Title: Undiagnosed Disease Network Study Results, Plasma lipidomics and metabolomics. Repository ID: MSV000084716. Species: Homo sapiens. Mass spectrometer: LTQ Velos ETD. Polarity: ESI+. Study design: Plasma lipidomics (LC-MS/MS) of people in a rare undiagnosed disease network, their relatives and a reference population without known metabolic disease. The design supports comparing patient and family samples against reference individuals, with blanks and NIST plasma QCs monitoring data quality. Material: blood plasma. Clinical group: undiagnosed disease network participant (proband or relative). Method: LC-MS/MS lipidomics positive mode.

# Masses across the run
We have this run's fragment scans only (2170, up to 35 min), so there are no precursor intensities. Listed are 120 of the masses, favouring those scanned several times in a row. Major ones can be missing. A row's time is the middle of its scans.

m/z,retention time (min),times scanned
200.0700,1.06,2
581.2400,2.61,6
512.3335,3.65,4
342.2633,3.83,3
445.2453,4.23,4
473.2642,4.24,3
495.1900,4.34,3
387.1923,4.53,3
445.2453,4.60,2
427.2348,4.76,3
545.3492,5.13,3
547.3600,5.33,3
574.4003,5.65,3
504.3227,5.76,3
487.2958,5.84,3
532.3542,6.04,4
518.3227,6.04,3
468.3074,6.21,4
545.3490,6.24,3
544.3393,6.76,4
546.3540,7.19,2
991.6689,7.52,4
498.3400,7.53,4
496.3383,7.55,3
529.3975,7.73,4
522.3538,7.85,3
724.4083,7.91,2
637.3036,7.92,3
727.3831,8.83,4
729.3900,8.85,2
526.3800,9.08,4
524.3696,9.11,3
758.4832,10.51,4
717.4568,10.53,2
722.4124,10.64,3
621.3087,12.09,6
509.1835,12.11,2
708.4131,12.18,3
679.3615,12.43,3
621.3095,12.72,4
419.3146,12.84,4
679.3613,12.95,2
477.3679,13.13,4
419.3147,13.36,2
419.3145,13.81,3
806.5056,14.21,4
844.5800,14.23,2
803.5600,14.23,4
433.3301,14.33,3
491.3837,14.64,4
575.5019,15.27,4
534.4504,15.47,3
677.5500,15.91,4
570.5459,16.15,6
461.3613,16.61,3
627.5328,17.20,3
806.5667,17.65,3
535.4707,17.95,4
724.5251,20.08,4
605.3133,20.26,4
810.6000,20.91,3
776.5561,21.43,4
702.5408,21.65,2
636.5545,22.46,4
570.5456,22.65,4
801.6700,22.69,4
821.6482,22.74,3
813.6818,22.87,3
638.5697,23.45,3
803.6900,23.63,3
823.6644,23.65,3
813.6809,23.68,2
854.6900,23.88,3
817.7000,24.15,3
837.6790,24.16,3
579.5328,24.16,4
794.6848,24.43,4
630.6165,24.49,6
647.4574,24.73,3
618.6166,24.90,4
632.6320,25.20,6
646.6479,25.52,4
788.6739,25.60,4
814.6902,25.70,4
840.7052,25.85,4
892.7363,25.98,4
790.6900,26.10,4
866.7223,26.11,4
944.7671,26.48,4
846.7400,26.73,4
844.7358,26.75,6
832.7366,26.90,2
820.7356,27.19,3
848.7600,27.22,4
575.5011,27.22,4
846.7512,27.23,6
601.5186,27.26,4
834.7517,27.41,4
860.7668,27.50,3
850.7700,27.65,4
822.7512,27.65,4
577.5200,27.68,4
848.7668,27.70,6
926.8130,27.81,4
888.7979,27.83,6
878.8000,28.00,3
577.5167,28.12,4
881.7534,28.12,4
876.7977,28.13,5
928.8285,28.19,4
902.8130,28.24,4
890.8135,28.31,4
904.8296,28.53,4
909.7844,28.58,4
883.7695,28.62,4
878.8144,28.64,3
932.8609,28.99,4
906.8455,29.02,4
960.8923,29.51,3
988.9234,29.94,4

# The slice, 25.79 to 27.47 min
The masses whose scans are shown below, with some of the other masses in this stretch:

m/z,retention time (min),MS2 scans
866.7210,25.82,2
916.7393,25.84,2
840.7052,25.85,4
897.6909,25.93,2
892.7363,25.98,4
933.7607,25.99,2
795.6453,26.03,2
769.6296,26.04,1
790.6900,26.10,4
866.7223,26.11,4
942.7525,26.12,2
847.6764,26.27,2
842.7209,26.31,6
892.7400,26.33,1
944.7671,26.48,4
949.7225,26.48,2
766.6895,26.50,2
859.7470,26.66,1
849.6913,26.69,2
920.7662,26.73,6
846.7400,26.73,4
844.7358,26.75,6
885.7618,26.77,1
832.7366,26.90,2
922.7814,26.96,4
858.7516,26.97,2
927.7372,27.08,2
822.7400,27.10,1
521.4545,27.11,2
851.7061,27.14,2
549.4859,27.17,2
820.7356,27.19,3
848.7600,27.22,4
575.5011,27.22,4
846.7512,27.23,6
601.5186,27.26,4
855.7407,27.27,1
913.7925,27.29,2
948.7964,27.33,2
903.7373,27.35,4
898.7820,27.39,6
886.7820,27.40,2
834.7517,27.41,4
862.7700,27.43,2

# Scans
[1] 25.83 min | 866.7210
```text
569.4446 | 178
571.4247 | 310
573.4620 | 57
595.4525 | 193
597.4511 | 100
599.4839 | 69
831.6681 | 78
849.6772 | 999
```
Best ion formula, uncertain: C55H96NO6+.

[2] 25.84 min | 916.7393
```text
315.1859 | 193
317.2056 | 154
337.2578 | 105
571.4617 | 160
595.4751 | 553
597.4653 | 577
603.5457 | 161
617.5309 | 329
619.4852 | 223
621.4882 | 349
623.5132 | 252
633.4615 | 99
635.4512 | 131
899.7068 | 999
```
Best ion formula, uncertain: C59H98NO6+. Confidence 0.56.
Peak formulas, by exact mass:
- m/z 337.2578 C17H37O6+
- m/z 595.4751 C42H61NO+•
- m/z 597.4653 C42H61O2+
- m/z 621.4882 C41H65O4+
- m/z 623.5132 C37H69NO6+•
- m/z 635.4512 C40H61NO5+•
- m/z 899.7068 C59H95O6+

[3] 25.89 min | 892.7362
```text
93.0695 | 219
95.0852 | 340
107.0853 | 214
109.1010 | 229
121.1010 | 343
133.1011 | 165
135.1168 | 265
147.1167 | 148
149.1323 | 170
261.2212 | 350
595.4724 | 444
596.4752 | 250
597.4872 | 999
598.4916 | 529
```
Lipid: TG 54:8 (C57H94O6, [M+NH4]+).
Peak formulas, by exact mass:
- m/z 93.0695 C7H9+
- m/z 95.0852 C7H11+
- m/z 107.0853 C8H11+
- m/z 109.1010 C8H13+
- m/z 121.1010 C9H13+
- m/z 133.1011 C10H13+
- m/z 135.1168 C10H15+
- m/z 147.1167 C11H15+
- m/z 149.1323 C11H17+
- m/z 261.2212 C18H29O+
- m/z 595.4724 C39H63O4+
- m/z 597.4872 C39H65O4+

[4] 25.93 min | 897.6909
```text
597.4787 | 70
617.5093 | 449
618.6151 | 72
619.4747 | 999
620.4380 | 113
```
Elutes with scan 3, and together they fit one molecule, C57H94O6, as [M+NH4]+ there and [M+Na]+ here. That would make the ion C57H94NaO6+.

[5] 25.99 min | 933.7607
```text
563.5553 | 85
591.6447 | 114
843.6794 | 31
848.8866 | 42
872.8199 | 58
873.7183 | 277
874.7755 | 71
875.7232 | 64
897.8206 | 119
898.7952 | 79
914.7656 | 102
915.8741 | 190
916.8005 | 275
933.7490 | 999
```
Best ion formula, uncertain: C59H101N2O6+. This ion alone may not settle the call.

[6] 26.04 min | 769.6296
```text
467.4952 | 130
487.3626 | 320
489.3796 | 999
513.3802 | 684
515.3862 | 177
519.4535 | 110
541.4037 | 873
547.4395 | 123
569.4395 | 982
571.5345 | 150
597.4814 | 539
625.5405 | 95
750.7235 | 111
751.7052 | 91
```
Best ion formula, uncertain: C47H86NaO6+. A better scan would help confirm this.

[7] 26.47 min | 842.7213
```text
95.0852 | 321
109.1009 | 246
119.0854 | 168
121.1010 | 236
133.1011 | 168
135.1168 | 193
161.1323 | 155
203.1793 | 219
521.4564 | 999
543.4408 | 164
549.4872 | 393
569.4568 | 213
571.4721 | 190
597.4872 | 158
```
[M+NH4]+ of TG 50:5, C53H92O6 (rule-based lipid annotation). Only the total of carbons and double bonds is known.
Peak formulas, by exact mass:
- m/z 95.0852 C7H11+
- m/z 109.1009 C8H13+
- m/z 119.0854 C9H11+
- m/z 121.1010 C9H13+
- m/z 133.1011 C10H13+
- m/z 135.1168 C10H15+
- m/z 161.1323 C12H17+
- m/z 203.1793 C15H23+
- m/z 521.4564 C33H61O4+
- m/z 543.4408 C35H59O4+
- m/z 549.4872 C35H65O4+
- m/z 569.4568 C37H61O4+
- m/z 571.4721 C37H63O4+
- m/z 597.4872 C39H65O4+

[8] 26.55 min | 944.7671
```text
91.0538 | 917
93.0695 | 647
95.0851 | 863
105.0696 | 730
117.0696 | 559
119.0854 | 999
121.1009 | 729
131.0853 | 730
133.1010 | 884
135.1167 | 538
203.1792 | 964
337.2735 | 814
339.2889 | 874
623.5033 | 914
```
[M+NH4]+ of TG 58:10, C61H98O6 (rule-based lipid annotation). Sum composition; the individual chains are not resolved.
Peak formulas, by exact mass:
- m/z 91.0538 C7H7+
- m/z 93.0695 C7H9+
- m/z 95.0851 C7H11+
- m/z 105.0696 C8H9+
- m/z 117.0696 C9H9+
- m/z 119.0854 C9H11+
- m/z 121.1009 C9H13+
- m/z 131.0853 C10H11+
- m/z 133.1010 C10H13+
- m/z 135.1167 C10H15+
- m/z 203.1792 C15H23+
- m/z 337.2735 C21H37O3+
- m/z 339.2889 C21H39O3+
- m/z 623.5033 C41H67O4+

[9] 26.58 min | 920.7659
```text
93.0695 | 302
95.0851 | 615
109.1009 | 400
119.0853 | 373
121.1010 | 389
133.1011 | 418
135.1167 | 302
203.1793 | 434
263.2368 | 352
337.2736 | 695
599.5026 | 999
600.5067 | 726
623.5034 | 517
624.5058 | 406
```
[M+NH4]+ of TG 56:8, C59H98O6 (rule-based lipid annotation).
Peak formulas, by exact mass:
- m/z 93.0695 C7H9+
- m/z 95.0851 C7H11+
- m/z 109.1009 C8H13+
- m/z 119.0853 C9H11+
- m/z 121.1010 C9H13+
- m/z 133.1011 C10H13+
- m/z 135.1167 C10H15+
- m/z 203.1793 C15H23+
- m/z 263.2368 C18H31O+
- m/z 337.2736 C21H37O3+
- m/z 599.5026 C39H67O4+
- m/z 623.5034 C41H67O4+

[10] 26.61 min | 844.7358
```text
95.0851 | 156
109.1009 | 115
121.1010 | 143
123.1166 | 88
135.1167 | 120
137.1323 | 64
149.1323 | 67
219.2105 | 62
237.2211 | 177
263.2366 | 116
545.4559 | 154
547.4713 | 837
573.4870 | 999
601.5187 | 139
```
Level 3: TG 50:4 | C53H94O6 | [M+NH4]+.
Peak formulas, by exact mass:
- m/z 95.0851 C7H11+
- m/z 109.1009 C8H13+
- m/z 121.1010 C9H13+
- m/z 123.1166 C9H15+
- m/z 135.1167 C10H15+
- m/z 137.1323 C10H17+
- m/z 149.1323 C11H17+
- m/z 219.2105 C16H27+
- m/z 237.2211 C16H29O+
- m/z 263.2366 C18H31O+
- m/z 545.4559 C35H61O4+
- m/z 547.4713 C35H63O4+
- m/z 573.4870 C37H65O4+
- m/z 601.5187 C39H69O4+

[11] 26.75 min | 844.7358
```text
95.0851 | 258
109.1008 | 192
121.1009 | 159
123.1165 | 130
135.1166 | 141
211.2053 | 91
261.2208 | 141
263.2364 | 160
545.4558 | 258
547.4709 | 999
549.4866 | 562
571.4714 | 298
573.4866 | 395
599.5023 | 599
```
Level 3: TG 50:4 | C53H94O6 | [M+NH4]+.
Peak formulas, by exact mass:
- m/z 95.0851 C7H11+
- m/z 109.1008 C8H13+
- m/z 121.1009 C9H13+
- m/z 123.1165 C9H15+
- m/z 135.1166 C10H15+
- m/z 211.2053 C14H27O+
- m/z 261.2208 C18H29O+
- m/z 263.2364 C18H31O+
- m/z 545.4558 C35H61O4+
- m/z 547.4709 C35H63O4+
- m/z 549.4866 C35H65O4+
- m/z 571.4714 C37H63O4+
- m/z 573.4866 C37H65O4+
- m/z 599.5023 C39H67O4+

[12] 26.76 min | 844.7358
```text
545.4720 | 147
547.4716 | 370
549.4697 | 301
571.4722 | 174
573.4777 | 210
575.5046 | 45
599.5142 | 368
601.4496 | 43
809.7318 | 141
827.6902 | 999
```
triacylglycerol; TG 50:4; C53H94O6; [M+NH4]+. Sum composition; the individual chains are not resolved.
Peak formulas, by exact mass:
- m/z 547.4716 C35H63O4+
- m/z 571.4722 C37H63O4+
- m/z 575.5046 C37H67O4+

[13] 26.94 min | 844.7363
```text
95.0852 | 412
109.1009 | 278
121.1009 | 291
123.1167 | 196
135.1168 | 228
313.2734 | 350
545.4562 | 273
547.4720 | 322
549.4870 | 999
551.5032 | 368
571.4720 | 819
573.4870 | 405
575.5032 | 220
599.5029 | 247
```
triacylglycerol; TG 50:4; C53H94O6; [M+NH4]+. Only the total of carbons and double bonds is known.
Peak formulas, by exact mass:
- m/z 95.0852 C7H11+
- m/z 109.1009 C8H13+
- m/z 121.1009 C9H13+
- m/z 123.1167 C9H15+
- m/z 135.1168 C10H15+
- m/z 313.2734 C19H37O3+
- m/z 545.4562 C35H61O4+
- m/z 547.4720 C35H63O4+
- m/z 549.4870 C35H65O4+
- m/z 551.5032 C35H67O4+
- m/z 571.4720 C37H63O4+
- m/z 573.4870 C37H65O4+
- m/z 575.5032 C37H67O4+
- m/z 599.5029 C39H67O4+

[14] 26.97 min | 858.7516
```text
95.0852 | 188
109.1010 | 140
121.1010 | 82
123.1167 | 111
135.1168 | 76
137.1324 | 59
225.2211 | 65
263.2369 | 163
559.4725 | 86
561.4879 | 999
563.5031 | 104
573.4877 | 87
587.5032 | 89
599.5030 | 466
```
Lipid: TG 51:4 (C54H96O6, [M+NH4]+).
Peak formulas, by exact mass:
- m/z 95.0852 C7H11+
- m/z 109.1010 C8H13+
- m/z 121.1010 C9H13+
- m/z 123.1167 C9H15+
- m/z 135.1168 C10H15+
- m/z 137.1324 C10H17+
- m/z 225.2211 C15H29O+
- m/z 263.2369 C18H31O+
- m/z 559.4725 C36H63O4+
- m/z 561.4879 C36H65O4+
- m/z 563.5031 C36H67O4+
- m/z 573.4877 C37H65O4+
- m/z 587.5032 C38H67O4+
- m/z 599.5030 C39H67O4+

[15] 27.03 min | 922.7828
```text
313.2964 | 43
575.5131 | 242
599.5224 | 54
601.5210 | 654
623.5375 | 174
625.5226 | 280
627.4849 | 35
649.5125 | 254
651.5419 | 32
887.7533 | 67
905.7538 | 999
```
Composition C59H104NO6+; not identified further. Confidence 1.00. Class: Glycerolipids.
Peak formulas, by exact mass:
- m/z 599.5224 C36H71O6+
- m/z 601.5210 C42H67NO+•
- m/z 623.5375 C42H71O3+
- m/z 905.7538 C59H101O6+

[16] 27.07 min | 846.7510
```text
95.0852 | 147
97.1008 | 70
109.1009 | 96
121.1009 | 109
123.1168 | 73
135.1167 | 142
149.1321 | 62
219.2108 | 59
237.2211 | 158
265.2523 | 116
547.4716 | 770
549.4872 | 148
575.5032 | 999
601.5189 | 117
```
[M+NH4]+ of TG 50:3, C53H96O6 (rule-based lipid annotation). Only the total of carbons and double bonds is known.
Peak formulas, by exact mass:
- m/z 95.0852 C7H11+
- m/z 97.1008 C7H13+
- m/z 109.1009 C8H13+
- m/z 121.1009 C9H13+
- m/z 123.1168 C9H15+
- m/z 135.1167 C10H15+
- m/z 149.1321 C11H17+
- m/z 219.2108 C16H27+
- m/z 237.2211 C16H29O+
- m/z 265.2523 C18H33O+
- m/z 547.4716 C35H63O4+
- m/z 549.4872 C35H65O4+
- m/z 575.5032 C37H67O4+
- m/z 601.5189 C39H69O4+

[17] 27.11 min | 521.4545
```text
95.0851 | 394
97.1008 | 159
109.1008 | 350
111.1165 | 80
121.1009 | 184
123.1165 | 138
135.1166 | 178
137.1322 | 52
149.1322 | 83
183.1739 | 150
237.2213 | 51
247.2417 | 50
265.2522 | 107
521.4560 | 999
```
Likely formula C33H62O5 ([M+H-H2O]+, ion C33H61O4+). Confidence 0.95. Class: Glycerolipids.
Peak formulas, by exact mass:
- m/z 95.0851 C7H11+
- m/z 97.1008 C7H13+
- m/z 109.1008 C8H13+
- m/z 111.1165 C8H15+
- m/z 121.1009 C9H13+
- m/z 123.1165 C9H15+
- m/z 135.1166 C10H15+
- m/z 137.1322 C10H17+
- m/z 149.1322 C11H17+
- m/z 183.1739 C12H23O+
- m/z 237.2213 C16H29O+
- m/z 247.2417 C18H31+
- m/z 265.2522 C18H33O+
- m/z 521.4560 C33H61O4+ (precursor)

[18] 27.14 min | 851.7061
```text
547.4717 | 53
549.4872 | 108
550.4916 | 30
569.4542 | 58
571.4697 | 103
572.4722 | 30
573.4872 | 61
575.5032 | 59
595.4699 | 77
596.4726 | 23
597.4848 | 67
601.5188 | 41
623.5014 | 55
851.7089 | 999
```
Likely formula C53H96O6 ([M+Na]+, ion C53H96NaO6+). Confidence 0.93. Class: Glycerolipids.
Peak formulas, by exact mass:
- m/z 547.4717 C35H63O4+
- m/z 549.4872 C35H65O4+
- m/z 573.4872 C37H65O4+
- m/z 575.5032 C37H67O4+
- m/z 595.4699 C37H64NaO4+
- m/z 601.5188 C39H69O4+
- m/z 623.5014 C39H68NaO4+
- m/z 851.7089 C53H96NaO6+ (precursor)

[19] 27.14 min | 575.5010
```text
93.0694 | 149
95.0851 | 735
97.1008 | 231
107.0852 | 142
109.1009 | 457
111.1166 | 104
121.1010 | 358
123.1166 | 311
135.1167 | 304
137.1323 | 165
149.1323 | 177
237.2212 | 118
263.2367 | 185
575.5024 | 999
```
Composition C37H67O4+; not identified further. Confidence 0.99.
Peak formulas, by exact mass:
- m/z 93.0694 C7H9+
- m/z 95.0851 C7H11+
- m/z 97.1008 C7H13+
- m/z 107.0852 C8H11+
- m/z 109.1009 C8H13+
- m/z 111.1166 C8H15+
- m/z 121.1010 C9H13+
- m/z 123.1166 C9H15+
- m/z 135.1167 C10H15+
- m/z 137.1323 C10H17+
- m/z 149.1323 C11H17+
- m/z 237.2212 C16H29O+
- m/z 263.2367 C18H31O+
- m/z 575.5024 C37H67O4+ (precursor)

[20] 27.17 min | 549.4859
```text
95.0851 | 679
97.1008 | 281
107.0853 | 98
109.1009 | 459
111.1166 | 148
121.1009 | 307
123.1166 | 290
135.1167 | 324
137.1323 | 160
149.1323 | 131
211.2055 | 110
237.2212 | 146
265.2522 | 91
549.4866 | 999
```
Composition C35H65O4+; not identified further. Confidence 0.99. Class: Glycerolipids.
Peak formulas, by exact mass:
- m/z 95.0851 C7H11+
- m/z 97.1008 C7H13+
- m/z 107.0853 C8H11+
- m/z 109.1009 C8H13+
- m/z 111.1166 C8H15+
- m/z 121.1009 C9H13+
- m/z 123.1166 C9H15+
- m/z 135.1167 C10H15+
- m/z 137.1323 C10H17+
- m/z 149.1323 C11H17+
- m/z 211.2055 C14H27O+
- m/z 237.2212 C16H29O+
- m/z 265.2522 C18H33O+
- m/z 549.4866 C35H65O4+ (precursor)

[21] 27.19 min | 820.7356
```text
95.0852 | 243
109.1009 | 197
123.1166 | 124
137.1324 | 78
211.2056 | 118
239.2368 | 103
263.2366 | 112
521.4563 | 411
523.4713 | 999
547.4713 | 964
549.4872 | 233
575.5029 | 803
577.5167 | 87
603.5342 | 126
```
Level 3: TG 48:2 | C51H94O6 | [M+NH4]+.
Peak formulas, by exact mass:
- m/z 95.0852 C7H11+
- m/z 109.1009 C8H13+
- m/z 123.1166 C9H15+
- m/z 137.1324 C10H17+
- m/z 211.2056 C14H27O+
- m/z 239.2368 C16H31O+
- m/z 263.2366 C18H31O+
- m/z 521.4563 C33H61O4+
- m/z 523.4713 C33H63O4+
- m/z 547.4713 C35H63O4+
- m/z 549.4872 C35H65O4+
- m/z 575.5029 C37H67O4+
- m/z 577.5167 C37H69O4+
- m/z 603.5342 C39H71O4+

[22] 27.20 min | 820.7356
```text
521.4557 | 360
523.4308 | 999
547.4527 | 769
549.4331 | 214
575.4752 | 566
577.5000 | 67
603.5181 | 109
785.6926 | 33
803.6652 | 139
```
Best ion formula, uncertain: C51H98NO6+. A better scan would help confirm this. Some main peaks are unassigned, so the spectrum may be mixed.

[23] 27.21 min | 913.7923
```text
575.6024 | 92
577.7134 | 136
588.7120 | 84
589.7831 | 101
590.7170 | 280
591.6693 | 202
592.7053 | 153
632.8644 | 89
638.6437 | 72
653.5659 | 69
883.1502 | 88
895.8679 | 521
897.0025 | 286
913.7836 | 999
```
Best ion formula, uncertain: C57H105N2O6+. This ion alone may not settle the call.

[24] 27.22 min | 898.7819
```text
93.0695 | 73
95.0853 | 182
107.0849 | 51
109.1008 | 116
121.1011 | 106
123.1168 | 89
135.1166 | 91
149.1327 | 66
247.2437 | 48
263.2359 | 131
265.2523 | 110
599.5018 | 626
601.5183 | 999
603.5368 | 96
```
Level 3: TG 54:5 | C57H100O6 | [M+NH4]+. Sum composition; the individual chains are not resolved.
Peak formulas, by exact mass:
- m/z 93.0695 C7H9+
- m/z 95.0853 C7H11+
- m/z 107.0849 C8H11+
- m/z 109.1008 C8H13+
- m/z 121.1011 C9H13+
- m/z 123.1168 C9H15+
- m/z 135.1166 C10H15+
- m/z 149.1327 C11H17+
- m/z 263.2359 C18H31O+
- m/z 265.2523 C18H33O+
- m/z 599.5018 C39H67O4+
- m/z 601.5183 C39H69O4+

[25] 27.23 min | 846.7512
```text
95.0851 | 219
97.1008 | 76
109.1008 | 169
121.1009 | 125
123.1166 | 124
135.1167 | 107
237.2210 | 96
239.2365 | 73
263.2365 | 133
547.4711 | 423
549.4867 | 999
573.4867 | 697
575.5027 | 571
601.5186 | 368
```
Level 3: TG 50:3 | C53H96O6 | [M+NH4]+. Sum composition; the individual chains are not resolved.
Peak formulas, by exact mass:
- m/z 95.0851 C7H11+
- m/z 97.1008 C7H13+
- m/z 109.1008 C8H13+
- m/z 121.1009 C9H13+
- m/z 123.1166 C9H15+
- m/z 135.1167 C10H15+
- m/z 237.2210 C16H29O+
- m/z 239.2365 C16H31O+
- m/z 263.2365 C18H31O+
- m/z 547.4711 C35H63O4+
- m/z 549.4867 C35H65O4+
- m/z 573.4867 C37H65O4+
- m/z 575.5027 C37H67O4+
- m/z 601.5186 C39H69O4+

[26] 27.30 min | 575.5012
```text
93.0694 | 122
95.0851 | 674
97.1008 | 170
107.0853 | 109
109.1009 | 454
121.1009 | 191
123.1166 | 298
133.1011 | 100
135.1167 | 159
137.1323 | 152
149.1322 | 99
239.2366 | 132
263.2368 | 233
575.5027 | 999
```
Composition C37H67O4+; not identified further. Confidence 0.99. Class: Glycerolipids.
Peak formulas, by exact mass:
- m/z 93.0694 C7H9+
- m/z 95.0851 C7H11+
- m/z 97.1008 C7H13+
- m/z 107.0853 C8H11+
- m/z 109.1009 C8H13+
- m/z 121.1009 C9H13+
- m/z 123.1166 C9H15+
- m/z 133.1011 C10H13+
- m/z 135.1167 C10H15+
- m/z 137.1323 C10H17+
- m/z 149.1322 C11H17+
- m/z 239.2366 C16H31O+
- m/z 263.2368 C18H31O+
- m/z 575.5027 C37H67O4+ (precursor)

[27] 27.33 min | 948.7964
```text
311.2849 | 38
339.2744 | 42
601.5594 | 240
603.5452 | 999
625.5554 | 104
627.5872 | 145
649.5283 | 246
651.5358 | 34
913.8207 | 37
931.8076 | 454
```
Composition C61H106NO6+; not identified further.

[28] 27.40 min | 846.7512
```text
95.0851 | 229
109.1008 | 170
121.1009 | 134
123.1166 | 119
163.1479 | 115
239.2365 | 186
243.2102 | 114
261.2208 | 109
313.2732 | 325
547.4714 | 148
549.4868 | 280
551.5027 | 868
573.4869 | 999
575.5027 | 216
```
Lipid: TG 50:3 (C53H96O6, [M+NH4]+). Sum composition; the individual chains are not resolved.
Peak formulas, by exact mass:
- m/z 95.0851 C7H11+
- m/z 109.1008 C8H13+
- m/z 121.1009 C9H13+
- m/z 123.1166 C9H15+
- m/z 163.1479 C12H19+
- m/z 239.2365 C16H31O+
- m/z 243.2102 C18H27+
- m/z 261.2208 C18H29O+
- m/z 313.2732 C19H37O3+
- m/z 547.4714 C35H63O4+
- m/z 549.4868 C35H65O4+
- m/z 551.5027 C35H67O4+
- m/z 573.4869 C37H65O4+
- m/z 575.5027 C37H67O4+

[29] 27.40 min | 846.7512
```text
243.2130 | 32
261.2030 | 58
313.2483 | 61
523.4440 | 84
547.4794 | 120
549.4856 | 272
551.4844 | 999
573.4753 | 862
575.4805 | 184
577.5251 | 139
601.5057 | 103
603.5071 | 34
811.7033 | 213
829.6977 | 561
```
Best ion formula, uncertain: C53H100NO6+. A better scan would help confirm this. Some main peaks are unassigned, so the spectrum may be mixed.

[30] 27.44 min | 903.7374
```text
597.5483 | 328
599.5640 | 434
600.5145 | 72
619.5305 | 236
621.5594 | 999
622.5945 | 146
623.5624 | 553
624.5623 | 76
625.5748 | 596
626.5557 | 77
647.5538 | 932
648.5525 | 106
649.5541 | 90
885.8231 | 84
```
This mass peaks at the same time as that of scan 24, and together they fit one molecule, C57H100O6, as [M+NH4]+ there and [M+Na]+ here. So this ion is probably C57H100NaO6+.
Peak formulas, by exact mass:
- m/z 619.5305 C39H71O5+
- m/z 623.5624 C39H75O5+
- m/z 625.5748 C39H77O5+

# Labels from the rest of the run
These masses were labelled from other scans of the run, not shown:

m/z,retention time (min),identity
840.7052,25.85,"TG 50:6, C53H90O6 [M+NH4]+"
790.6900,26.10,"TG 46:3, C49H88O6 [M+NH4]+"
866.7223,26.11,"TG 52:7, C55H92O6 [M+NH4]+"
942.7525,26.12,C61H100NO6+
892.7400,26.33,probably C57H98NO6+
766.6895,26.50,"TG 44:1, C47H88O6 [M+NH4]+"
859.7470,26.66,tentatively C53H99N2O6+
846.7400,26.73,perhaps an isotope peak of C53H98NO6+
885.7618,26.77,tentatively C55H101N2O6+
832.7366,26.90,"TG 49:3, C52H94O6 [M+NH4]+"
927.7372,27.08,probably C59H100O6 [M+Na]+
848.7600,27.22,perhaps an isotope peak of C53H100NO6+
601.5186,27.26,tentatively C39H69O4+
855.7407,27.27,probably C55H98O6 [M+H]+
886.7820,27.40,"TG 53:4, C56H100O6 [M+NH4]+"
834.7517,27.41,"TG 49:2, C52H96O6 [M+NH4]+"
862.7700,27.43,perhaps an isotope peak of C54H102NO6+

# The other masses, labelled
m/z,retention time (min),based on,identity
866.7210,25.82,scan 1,tentatively C55H96NO6+
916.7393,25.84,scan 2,tentatively C59H98NO6+
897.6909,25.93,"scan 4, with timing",probably [M+Na]+ of the molecule that gives 892.7363 (TG 54:8)
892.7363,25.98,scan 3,"TG 54:8, C57H94O6 [M+NH4]+"
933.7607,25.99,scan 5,tentatively C59H101N2O6+
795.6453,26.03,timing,probably [M+Na]+ of the molecule that gives 790.6900 (TG 46:3)
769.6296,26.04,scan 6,tentatively C47H86NaO6+
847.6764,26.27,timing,probably [M+Na]+ of the molecule that gives 842.7209 (TG 50:5)
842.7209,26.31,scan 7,"TG 50:5, C53H92O6 [M+NH4]+"
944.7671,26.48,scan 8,"TG 58:10, C61H98O6 [M+NH4]+"
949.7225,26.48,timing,probably [M+Na]+ of the molecule that gives 944.7671 (TG 58:10)
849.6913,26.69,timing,probably [M+Na]+ of the molecule that gives 844.7358 (TG 50:4)
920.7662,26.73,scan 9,"TG 56:8, C59H98O6 [M+NH4]+"
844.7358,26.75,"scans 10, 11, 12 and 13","TG 50:4, C53H94O6 [M+NH4]+"
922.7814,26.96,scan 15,C59H104NO6+
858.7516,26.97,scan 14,"TG 51:4, C54H96O6 [M+NH4]+"
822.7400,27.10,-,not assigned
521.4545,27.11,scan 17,probably C33H62O5 [M+H-H2O]+
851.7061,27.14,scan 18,probably C53H96O6 [M+Na]+
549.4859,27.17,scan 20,C35H65O4+
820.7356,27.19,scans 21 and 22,"TG 48:2, C51H94O6 [M+NH4]+"
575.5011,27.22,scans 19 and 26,C37H67O4+
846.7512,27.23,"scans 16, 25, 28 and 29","TG 50:3, C53H96O6 [M+NH4]+"
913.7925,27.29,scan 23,tentatively C57H105N2O6+
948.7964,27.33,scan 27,probably C61H106NO6+
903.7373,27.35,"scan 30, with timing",probably [M+Na]+ of the molecule that gives 898.7820 (TG 54:5)
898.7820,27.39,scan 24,"TG 54:5, C57H100O6 [M+NH4]+"

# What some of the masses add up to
- At 25.98 min, 2 masses probably come from one molecule, TG 54:8 (C57H94O6): 892.7363 [M+NH4]+ and 897.6909 [M+Na]+.
- At 26.10 min, 2 masses probably come from one molecule, TG 46:3 (C49H88O6): 790.6900 [M+NH4]+ and 795.6453 [M+Na]+.
- At 26.31 min, 2 masses probably come from one molecule, TG 50:5 (C53H92O6): 842.7209 [M+NH4]+ and 847.6764 [M+Na]+.
- At 26.48 min, 2 masses probably come from one molecule, TG 58:10 (C61H98O6): 944.7671 [M+NH4]+ and 949.7225 [M+Na]+.
- At 26.75 min, 2 masses probably come from one molecule, TG 50:4 (C53H94O6): 844.7358 [M+NH4]+ and 849.6913 [M+Na]+.
- At 27.39 min, 2 masses probably come from one molecule, TG 54:5 (C57H100O6): 898.7820 [M+NH4]+ and 903.7373 [M+Na]+.